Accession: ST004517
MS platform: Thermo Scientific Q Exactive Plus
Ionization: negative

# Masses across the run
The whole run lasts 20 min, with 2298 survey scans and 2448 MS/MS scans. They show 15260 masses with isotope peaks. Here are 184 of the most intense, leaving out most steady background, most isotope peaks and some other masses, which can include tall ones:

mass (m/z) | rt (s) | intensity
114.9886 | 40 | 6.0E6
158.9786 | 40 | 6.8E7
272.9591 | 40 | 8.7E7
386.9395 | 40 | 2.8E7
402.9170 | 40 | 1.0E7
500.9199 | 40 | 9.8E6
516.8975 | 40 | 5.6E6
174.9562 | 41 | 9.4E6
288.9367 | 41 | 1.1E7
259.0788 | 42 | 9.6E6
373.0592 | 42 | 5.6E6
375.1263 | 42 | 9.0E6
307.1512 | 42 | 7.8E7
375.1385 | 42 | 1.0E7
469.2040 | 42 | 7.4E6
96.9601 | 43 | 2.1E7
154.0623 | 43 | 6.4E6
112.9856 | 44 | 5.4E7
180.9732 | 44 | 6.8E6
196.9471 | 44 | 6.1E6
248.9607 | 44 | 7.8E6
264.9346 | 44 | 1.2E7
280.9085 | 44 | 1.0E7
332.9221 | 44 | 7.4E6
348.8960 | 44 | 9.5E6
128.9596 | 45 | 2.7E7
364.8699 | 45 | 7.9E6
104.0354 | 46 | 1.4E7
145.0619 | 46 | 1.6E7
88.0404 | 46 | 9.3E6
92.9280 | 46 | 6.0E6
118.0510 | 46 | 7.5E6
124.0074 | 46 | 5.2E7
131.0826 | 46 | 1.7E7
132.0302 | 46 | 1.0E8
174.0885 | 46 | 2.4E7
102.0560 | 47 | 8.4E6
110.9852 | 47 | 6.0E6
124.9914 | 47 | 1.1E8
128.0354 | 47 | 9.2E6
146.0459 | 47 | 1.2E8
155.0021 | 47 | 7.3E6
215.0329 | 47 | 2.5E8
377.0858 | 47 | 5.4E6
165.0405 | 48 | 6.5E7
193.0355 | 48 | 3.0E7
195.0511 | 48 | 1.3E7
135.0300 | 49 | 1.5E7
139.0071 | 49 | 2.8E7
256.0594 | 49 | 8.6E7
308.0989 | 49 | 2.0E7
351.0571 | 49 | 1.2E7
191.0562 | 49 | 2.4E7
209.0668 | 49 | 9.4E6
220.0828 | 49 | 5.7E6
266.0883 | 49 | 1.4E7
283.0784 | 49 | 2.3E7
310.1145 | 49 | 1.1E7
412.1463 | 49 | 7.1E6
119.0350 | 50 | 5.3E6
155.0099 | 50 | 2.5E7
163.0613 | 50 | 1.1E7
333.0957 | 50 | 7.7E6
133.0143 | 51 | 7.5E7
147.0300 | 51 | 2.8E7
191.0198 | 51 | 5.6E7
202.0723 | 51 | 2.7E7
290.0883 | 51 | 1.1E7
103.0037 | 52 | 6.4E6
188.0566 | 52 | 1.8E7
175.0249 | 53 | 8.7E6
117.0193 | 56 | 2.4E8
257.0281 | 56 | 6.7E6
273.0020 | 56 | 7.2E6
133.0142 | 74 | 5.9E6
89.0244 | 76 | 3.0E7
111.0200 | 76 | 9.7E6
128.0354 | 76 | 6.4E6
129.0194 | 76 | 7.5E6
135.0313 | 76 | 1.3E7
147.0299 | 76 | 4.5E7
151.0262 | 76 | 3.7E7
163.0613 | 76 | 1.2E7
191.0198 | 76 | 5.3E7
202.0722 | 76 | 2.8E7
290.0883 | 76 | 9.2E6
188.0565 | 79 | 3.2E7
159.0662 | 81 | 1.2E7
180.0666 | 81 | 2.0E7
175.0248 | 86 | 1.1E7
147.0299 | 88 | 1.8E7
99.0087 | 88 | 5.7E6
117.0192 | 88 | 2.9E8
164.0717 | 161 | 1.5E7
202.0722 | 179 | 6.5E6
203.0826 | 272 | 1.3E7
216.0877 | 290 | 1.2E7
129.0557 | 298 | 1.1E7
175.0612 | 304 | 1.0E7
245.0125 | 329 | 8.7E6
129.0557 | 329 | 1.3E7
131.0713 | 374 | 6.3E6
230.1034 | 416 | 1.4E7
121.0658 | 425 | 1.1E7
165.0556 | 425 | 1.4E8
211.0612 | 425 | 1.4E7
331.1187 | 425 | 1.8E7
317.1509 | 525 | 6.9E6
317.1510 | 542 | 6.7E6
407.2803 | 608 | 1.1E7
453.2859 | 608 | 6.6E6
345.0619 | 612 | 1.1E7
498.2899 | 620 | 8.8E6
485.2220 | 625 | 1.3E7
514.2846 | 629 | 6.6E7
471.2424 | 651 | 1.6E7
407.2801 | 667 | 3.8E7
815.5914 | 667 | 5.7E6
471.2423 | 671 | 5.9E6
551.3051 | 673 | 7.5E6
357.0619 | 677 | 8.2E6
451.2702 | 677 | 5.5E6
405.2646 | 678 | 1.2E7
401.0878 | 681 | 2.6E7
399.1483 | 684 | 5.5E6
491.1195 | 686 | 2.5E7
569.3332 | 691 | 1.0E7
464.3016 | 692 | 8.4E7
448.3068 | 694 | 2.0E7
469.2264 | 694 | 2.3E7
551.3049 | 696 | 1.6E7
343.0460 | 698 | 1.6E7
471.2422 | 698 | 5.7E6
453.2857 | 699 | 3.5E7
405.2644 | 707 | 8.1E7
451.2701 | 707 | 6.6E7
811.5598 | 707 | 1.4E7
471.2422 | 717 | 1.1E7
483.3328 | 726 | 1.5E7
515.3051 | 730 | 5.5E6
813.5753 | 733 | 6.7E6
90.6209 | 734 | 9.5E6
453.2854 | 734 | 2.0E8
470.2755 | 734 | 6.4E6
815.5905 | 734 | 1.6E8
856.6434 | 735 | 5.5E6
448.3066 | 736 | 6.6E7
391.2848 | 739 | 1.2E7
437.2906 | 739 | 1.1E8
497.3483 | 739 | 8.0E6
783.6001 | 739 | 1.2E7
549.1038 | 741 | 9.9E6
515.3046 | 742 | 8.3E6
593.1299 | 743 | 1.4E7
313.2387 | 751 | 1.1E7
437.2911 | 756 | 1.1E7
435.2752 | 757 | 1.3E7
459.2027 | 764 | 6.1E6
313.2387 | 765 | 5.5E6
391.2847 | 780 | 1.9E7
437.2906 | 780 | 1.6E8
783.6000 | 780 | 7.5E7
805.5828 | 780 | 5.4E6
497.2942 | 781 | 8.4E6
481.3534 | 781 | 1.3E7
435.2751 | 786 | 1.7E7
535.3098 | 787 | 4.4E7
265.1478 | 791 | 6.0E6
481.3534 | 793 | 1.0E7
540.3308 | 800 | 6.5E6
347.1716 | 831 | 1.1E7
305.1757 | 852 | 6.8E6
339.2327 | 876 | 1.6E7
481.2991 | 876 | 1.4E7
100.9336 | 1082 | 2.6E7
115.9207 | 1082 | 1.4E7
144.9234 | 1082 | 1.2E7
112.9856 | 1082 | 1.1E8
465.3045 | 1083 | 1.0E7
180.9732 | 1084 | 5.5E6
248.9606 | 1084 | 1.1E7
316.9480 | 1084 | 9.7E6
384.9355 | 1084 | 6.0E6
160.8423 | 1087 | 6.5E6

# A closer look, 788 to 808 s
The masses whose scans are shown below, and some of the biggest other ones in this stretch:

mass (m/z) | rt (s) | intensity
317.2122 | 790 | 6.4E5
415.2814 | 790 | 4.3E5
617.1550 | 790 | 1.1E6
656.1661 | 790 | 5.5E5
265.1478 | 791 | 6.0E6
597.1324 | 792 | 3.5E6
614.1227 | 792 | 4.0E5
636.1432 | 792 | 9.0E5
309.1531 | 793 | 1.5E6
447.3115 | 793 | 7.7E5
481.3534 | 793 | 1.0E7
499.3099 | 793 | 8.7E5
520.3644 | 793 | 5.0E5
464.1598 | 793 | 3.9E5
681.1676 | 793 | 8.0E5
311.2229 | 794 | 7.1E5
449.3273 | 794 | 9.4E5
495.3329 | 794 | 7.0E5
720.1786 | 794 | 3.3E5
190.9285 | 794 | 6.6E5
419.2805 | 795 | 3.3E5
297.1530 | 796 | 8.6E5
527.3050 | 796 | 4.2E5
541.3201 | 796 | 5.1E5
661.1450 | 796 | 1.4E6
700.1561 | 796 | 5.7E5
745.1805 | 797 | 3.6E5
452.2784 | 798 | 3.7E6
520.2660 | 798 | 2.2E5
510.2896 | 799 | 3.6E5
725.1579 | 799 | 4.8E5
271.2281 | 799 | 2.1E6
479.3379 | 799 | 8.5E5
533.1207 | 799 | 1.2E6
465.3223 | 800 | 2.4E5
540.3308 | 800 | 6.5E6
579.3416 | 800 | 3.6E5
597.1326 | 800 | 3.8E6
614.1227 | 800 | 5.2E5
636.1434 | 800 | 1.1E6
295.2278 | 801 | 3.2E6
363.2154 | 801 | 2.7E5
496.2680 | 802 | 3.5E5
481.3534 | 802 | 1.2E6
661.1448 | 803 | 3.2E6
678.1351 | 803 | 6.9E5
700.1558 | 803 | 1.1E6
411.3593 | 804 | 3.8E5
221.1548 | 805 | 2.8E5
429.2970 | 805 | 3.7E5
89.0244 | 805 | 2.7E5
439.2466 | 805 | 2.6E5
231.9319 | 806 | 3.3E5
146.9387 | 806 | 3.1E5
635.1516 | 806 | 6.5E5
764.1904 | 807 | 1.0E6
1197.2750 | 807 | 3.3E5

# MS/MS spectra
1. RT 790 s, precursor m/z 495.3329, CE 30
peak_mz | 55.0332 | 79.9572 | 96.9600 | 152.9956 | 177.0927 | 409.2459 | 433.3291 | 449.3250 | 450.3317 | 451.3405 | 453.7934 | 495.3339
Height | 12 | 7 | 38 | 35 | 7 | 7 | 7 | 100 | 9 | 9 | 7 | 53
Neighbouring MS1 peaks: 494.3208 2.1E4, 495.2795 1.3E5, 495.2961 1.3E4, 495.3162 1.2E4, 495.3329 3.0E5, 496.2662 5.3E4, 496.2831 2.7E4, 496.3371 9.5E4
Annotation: Composition C28H47O7-; not identified further.

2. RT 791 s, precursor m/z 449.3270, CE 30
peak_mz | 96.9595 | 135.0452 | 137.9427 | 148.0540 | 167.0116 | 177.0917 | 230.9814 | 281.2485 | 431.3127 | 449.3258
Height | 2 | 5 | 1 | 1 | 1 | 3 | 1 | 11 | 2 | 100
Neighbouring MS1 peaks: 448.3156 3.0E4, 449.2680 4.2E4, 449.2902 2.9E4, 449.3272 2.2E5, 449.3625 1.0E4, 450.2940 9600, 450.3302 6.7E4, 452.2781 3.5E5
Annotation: [M-H]- of C27H46O5; a weak lead is trihydroxycholestanoic acid, CC(CCCC(C)C1CCC2C3C(O)CC4CC(O)CCC4(C)C3CC(O)C12C)C(=O)O or something close to it. A better scan would help confirm this.
Annotated peaks: 135.0452 C8H7O2-; 177.0917 C11H13O2-; 281.2485 C18H33O2-; 449.3258 C27H45O5- precursor

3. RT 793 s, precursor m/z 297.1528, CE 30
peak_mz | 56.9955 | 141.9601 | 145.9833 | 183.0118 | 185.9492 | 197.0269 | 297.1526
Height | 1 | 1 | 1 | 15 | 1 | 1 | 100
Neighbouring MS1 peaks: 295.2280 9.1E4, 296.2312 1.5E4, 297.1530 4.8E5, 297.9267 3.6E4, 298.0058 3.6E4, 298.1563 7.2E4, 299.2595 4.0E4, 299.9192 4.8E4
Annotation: C16H25O3S-; most likely C16H26O3S as [M-H]-. No structure assigned. Class: Benzene and substituted derivatives.
Annotated peaks: 183.0118 C8H7O3S-; 197.0269 C9H9O3S-; 297.1526 C16H25O3S- precursor
Structure candidates for C16H26O3S [M-H]-, most likely first: 4-decan-5-ylbenzenesulfonic acid, CCCCCC(CCCC)c1ccc(S(=O)(=O)O)cc1, p=0.10; none of these, p=0.90

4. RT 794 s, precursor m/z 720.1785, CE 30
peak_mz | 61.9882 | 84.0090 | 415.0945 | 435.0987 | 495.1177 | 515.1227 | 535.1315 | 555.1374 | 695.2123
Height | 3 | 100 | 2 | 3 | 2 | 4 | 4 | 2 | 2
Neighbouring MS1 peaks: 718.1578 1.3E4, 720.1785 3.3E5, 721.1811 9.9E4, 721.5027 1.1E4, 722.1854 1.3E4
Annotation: Candidate ion formulas, none certain: C40H29F3N3O5S- 0.20; C43H28F2N3O4S- 0.12. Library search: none.

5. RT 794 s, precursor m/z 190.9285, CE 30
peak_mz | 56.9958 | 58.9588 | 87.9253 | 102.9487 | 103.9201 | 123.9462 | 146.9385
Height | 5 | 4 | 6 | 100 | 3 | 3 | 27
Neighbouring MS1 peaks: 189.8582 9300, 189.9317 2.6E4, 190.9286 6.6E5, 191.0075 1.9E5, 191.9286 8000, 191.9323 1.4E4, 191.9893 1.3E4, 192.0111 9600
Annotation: Likely inorganic or metal-containing ion.

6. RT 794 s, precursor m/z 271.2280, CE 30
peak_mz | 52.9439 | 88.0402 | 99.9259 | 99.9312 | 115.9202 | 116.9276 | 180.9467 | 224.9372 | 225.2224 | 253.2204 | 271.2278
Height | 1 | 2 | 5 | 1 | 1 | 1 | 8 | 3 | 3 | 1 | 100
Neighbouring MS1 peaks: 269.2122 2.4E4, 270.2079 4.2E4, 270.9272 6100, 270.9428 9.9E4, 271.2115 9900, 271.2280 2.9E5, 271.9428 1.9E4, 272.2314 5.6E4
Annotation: Composition C16H31O3-; not identified further.

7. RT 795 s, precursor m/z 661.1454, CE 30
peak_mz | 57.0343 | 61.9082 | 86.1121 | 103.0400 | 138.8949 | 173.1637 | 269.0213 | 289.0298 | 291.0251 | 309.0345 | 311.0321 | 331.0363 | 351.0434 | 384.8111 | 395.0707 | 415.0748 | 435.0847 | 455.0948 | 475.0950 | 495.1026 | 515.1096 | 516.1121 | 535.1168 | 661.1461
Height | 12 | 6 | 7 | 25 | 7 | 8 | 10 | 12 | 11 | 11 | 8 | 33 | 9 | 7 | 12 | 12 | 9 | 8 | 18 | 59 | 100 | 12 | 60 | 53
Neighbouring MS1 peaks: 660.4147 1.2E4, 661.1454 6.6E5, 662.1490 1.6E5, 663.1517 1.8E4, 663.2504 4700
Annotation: Formula: undetermined. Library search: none.

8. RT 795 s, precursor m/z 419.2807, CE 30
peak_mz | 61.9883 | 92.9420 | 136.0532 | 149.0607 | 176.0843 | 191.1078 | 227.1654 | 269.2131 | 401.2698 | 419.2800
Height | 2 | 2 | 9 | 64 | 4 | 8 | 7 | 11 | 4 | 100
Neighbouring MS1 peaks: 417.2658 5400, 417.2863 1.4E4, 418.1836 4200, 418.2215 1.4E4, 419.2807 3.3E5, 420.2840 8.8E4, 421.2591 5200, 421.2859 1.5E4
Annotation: C25H39O5-; most likely C25H40O5 as [M-H]-. No structure assigned.
Annotated peaks: 136.0532 C8H8O2-•; 149.0607 C9H9O2-; 191.1078 C12H15O2-; 227.1654 C13H23O3-; 401.2698 C25H37O4- loss of H2O; 419.2800 C25H39O5- precursor

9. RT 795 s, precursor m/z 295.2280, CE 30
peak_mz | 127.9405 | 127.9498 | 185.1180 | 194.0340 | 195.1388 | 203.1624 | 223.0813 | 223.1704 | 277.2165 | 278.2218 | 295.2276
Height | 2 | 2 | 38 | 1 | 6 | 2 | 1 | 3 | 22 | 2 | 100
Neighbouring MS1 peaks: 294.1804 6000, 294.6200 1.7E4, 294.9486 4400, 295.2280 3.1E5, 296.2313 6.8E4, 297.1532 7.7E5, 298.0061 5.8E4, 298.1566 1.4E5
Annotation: A weak lead: FA 18:2;O, C18H32O3, [M-H]-.
Annotated peaks: 185.1180 C10H17O3-; 195.1388 C12H19O2-; 223.1704 C14H23O2- loss of C4H8O; 277.2165 C18H29O2- loss of H2O; 295.2276 C18H31O3- precursor

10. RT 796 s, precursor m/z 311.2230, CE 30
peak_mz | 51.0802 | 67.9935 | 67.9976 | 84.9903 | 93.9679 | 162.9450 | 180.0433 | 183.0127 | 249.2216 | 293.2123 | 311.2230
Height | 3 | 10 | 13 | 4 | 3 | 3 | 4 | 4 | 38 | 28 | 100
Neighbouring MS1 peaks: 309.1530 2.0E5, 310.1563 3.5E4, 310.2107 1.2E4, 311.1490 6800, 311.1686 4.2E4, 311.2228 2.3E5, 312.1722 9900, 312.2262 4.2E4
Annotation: Best ion formula, uncertain: C18H31O4-. This ion alone may not settle the call.
Annotated peaks: 249.2216 C17H29O- loss of CH2O3; 293.2123 C18H29O3- loss of H2O; 311.2230 C18H31O4- precursor

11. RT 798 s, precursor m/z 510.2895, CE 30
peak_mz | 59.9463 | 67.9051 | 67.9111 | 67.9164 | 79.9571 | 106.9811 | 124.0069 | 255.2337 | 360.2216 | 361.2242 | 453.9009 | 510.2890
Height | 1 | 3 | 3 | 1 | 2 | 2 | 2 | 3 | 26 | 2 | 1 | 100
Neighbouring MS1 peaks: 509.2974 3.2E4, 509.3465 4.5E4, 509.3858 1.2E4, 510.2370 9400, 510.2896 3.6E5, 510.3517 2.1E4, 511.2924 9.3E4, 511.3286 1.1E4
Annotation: Candidate ion formulas, none certain: C27H44NO6S- 0.76. Top candidate: [M-H]- of C27H45NO6S. Under C27H44NO6S-: assigned ions: 360.2216 C18H34NO4S-, 255.2337 C16H31O2-, 124.0069 C2H6NO3S-, 106.9811 C2H3O3S-. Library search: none.

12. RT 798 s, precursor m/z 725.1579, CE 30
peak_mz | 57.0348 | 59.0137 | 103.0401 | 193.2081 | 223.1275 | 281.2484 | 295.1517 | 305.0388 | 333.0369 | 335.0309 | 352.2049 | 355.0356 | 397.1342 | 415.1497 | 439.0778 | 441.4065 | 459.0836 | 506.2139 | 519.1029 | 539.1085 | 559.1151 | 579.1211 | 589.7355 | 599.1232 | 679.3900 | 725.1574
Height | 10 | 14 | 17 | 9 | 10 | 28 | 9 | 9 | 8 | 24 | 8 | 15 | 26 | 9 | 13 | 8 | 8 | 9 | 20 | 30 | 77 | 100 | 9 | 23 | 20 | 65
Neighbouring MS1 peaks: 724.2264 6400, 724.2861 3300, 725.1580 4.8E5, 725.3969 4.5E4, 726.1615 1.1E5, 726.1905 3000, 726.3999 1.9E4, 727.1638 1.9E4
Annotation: Formula: undetermined. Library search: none.

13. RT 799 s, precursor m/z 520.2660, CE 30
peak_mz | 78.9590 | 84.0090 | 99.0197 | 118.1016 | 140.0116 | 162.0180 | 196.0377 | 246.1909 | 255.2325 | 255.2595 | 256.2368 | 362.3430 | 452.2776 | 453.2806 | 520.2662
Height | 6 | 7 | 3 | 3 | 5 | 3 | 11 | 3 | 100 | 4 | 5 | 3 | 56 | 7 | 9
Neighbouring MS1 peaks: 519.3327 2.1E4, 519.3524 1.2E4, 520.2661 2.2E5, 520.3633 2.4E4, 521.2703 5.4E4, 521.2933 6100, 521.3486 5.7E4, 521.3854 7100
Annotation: A weak lead: LPE 16:0, C21H44NO7P, [M-H+HCOONa]-. This ion alone may not settle the call.
Annotated peaks: 78.9590 O3P-; 84.0090 C3H2NO2-; 255.2325 C16H31O2-; 452.2776 C21H43NO7P- loss of CHNaO2; 520.2662 C22H44NNaO9P- precursor

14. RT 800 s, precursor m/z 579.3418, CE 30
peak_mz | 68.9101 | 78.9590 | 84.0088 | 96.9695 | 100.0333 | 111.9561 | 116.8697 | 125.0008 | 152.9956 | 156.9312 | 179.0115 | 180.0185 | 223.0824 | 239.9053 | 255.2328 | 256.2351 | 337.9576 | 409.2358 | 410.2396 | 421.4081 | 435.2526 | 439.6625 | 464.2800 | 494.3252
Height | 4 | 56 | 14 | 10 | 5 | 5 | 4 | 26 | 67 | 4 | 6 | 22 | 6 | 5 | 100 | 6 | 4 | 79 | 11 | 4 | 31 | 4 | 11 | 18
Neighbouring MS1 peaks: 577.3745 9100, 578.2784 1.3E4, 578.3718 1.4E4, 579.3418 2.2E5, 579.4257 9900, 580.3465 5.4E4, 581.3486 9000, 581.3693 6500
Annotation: Candidate ion formulas, none certain: C27H52N2O9P- 0.20. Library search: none.

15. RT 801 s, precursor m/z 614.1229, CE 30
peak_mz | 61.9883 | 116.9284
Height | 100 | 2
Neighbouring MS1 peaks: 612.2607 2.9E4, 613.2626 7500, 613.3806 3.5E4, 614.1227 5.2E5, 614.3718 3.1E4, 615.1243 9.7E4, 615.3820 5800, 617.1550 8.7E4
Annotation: Candidate ion formulas, none certain: C21H28NO20- 0.10. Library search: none.

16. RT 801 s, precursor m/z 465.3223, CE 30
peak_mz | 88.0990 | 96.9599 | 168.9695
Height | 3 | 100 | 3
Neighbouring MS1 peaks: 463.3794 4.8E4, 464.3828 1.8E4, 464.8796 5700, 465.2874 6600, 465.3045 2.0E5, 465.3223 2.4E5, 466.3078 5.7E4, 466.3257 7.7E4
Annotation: Best ion formula, uncertain: C27H45O6-.

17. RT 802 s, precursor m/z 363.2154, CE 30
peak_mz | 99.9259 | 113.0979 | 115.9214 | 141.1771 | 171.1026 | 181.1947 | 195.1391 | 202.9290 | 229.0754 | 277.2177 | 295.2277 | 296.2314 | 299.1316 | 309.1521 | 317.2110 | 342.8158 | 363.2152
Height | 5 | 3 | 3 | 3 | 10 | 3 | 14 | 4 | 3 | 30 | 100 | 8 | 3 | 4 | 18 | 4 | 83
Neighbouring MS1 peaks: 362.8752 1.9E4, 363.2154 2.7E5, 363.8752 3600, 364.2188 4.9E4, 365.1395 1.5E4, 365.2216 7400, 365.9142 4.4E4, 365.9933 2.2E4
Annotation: Appears at about the same time as scan 9, and together they fit one molecule, C18H32O3, as [M-H]- there and [M-H+HCOONa]- here. That would make the ion C19H32NaO5-.
Annotated peaks: 171.1026 C9H15O3-; 195.1391 C12H19O2-; 277.2177 C18H29O2- loss of CH3NaO3; 295.2277 C18H31O3- loss of CHNaO2; 363.2152 C19H32NaO5- precursor

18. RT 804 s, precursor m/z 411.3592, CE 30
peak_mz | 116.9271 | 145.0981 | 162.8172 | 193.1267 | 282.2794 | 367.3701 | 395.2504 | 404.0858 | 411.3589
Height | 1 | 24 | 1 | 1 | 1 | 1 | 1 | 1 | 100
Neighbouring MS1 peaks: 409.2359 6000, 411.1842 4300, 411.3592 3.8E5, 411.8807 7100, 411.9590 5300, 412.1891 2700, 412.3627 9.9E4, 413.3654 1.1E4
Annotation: C24H47N2O3-; most likely C24H48N2O3 as [M-H]-. No structure assigned.
Annotated peaks: 145.0981 C6H13N2O2-; 282.2794 C18H36NO-; 367.3701 C23H47N2O- loss of CO2; 411.3589 C24H47N2O3- precursor
Structure candidates for C24H48N2O3 [M-H]-, most likely first: 2-amino-6-(octadecanoylamino)hexanoic acid, CCCCCCCCCCCCCCCCCC(=O)NCCCCC(N)C(=O)O, p=0.22; Lys-C18:0, CCCCCCCCCCCCCCCCCC(=O)NC(CCCCN)C(=O)O, p=0.05; none of these, p=0.73

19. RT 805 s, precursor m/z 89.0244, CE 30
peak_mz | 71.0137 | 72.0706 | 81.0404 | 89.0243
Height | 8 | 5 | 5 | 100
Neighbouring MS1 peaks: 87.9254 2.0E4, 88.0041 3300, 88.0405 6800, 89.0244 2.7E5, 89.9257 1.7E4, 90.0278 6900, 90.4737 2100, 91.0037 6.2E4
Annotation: C3H5O3-; most likely C3H6O3 as [M-H]-. No structure assigned.

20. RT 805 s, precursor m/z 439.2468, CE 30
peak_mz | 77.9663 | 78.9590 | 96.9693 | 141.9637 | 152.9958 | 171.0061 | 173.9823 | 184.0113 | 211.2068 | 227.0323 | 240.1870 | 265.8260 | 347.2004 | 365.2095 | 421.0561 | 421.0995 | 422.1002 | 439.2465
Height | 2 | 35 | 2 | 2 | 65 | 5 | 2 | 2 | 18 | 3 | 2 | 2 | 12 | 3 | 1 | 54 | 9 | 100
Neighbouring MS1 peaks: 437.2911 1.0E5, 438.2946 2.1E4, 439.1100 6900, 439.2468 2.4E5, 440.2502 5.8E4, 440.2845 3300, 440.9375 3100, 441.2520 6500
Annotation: A weak lead: LPG O-14:1, C20H41O8P, [M-H]-.
Annotated peaks: 78.9590 O3P-; 152.9958 C3H6O5P-; 171.0061 C3H8O6P-; 211.2068 C14H27O-; 227.0323 C6H12O7P-; 365.2095 C17H34O6P- loss of C3H6O2; 439.2465 C20H40O8P- precursor

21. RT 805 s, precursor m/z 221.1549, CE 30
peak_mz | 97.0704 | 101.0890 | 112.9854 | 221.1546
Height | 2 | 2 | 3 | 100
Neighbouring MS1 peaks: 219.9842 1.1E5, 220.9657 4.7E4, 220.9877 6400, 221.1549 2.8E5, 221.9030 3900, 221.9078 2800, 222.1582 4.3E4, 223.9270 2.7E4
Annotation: Best ion formula, uncertain: C14H21O2-.

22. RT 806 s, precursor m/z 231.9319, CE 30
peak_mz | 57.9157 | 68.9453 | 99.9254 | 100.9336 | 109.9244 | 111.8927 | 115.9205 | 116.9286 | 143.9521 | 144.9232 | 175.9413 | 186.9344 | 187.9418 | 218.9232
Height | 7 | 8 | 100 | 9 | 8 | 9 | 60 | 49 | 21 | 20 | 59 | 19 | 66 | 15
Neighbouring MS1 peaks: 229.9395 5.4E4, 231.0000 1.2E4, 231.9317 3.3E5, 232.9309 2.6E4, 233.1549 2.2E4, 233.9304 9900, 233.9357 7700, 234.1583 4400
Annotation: Likely inorganic or metal-containing ion.

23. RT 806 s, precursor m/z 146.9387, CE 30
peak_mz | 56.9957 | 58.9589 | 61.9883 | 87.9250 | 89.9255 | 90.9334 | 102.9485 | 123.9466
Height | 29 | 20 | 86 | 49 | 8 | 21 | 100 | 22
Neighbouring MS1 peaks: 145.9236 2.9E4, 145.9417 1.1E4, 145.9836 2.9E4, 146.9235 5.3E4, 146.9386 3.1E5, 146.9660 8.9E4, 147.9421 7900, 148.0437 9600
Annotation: Likely inorganic or metal-containing ion.

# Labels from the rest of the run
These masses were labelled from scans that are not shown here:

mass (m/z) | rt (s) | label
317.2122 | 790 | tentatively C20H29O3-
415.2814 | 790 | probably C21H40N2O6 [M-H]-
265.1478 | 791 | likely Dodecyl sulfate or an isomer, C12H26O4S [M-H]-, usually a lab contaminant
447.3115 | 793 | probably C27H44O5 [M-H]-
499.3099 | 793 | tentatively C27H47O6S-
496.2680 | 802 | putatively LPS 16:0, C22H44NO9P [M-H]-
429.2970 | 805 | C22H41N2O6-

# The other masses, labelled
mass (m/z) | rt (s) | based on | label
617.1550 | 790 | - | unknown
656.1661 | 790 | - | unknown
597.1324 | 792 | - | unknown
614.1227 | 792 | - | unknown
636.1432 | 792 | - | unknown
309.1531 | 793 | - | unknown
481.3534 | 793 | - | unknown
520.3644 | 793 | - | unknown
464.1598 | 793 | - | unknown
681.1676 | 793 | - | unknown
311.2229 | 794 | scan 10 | tentatively C18H31O4-
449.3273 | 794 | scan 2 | tentatively trihydroxycholestanoic acid or an isomer, C27H46O5 [M-H]-
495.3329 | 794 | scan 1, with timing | probably [M+HCOO]- of the molecule that gives 449.3273 (tentatively trihydroxycholestanoic acid or an isomer)
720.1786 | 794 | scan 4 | unknown
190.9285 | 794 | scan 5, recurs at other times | probably an inorganic or metal-containing ion (perhaps background, or a peak's tail)
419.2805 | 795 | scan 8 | probably C25H40O5 [M-H]-
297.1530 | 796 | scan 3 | probably C16H26O3S [M-H]-
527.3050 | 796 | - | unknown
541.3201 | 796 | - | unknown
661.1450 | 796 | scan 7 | unknown
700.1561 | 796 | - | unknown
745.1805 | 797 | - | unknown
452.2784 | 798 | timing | probably [M-H]- of the molecule that gives 520.2660 (tentatively LPE 16:0)
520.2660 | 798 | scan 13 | tentatively LPE 16:0, C21H44NO7P [M-H+HCOONa]-
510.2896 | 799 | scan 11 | unknown
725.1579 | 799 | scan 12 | unknown
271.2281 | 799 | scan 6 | probably C16H31O3-
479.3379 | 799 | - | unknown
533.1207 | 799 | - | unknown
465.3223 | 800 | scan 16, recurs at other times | tentatively C27H45O6- (perhaps background, or a peak's tail)
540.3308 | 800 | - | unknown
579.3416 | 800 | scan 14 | unknown
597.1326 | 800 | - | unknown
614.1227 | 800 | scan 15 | unknown
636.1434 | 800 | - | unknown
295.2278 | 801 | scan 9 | tentatively FA 18:2;O, C18H32O3 [M-H]-
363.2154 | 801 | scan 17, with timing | probably [M-H+HCOONa]- of the molecule that gives 295.2278 (tentatively FA 18:2;O)
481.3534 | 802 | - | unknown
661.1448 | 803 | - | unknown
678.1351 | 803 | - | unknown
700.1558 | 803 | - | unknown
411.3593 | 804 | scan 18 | probably C24H48N2O3 [M-H]-
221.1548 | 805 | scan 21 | tentatively C14H21O2-
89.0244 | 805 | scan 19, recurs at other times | probably C3H6O3 [M-H]- (perhaps background, or a peak's tail)
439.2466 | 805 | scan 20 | tentatively LPG O-14:1, C20H41O8P [M-H]-
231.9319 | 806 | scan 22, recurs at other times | probably an inorganic or metal-containing ion (perhaps background, or a peak's tail)
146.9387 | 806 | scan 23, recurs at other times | probably an inorganic or metal-containing ion (perhaps background, or a peak's tail)
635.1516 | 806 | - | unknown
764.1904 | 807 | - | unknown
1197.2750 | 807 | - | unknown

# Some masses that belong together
- At 794 s, 2 masses probably come from one molecule, tentatively trihydroxycholestanoic acid or an isomer (C27H46O5): 449.3273 [M-H]- and 495.3329 [M+HCOO]-.
- At 798 s, 2 masses probably come from one molecule, tentatively LPE 16:0 (C21H44NO7P): 520.2660 [M-H+HCOONa]- and 452.2784 [M-H]-.
- At 801 s, 2 masses probably come from one molecule, tentatively FA 18:2;O (C18H32O3): 295.2278 [M-H]- and 363.2154 [M-H+HCOONa]-.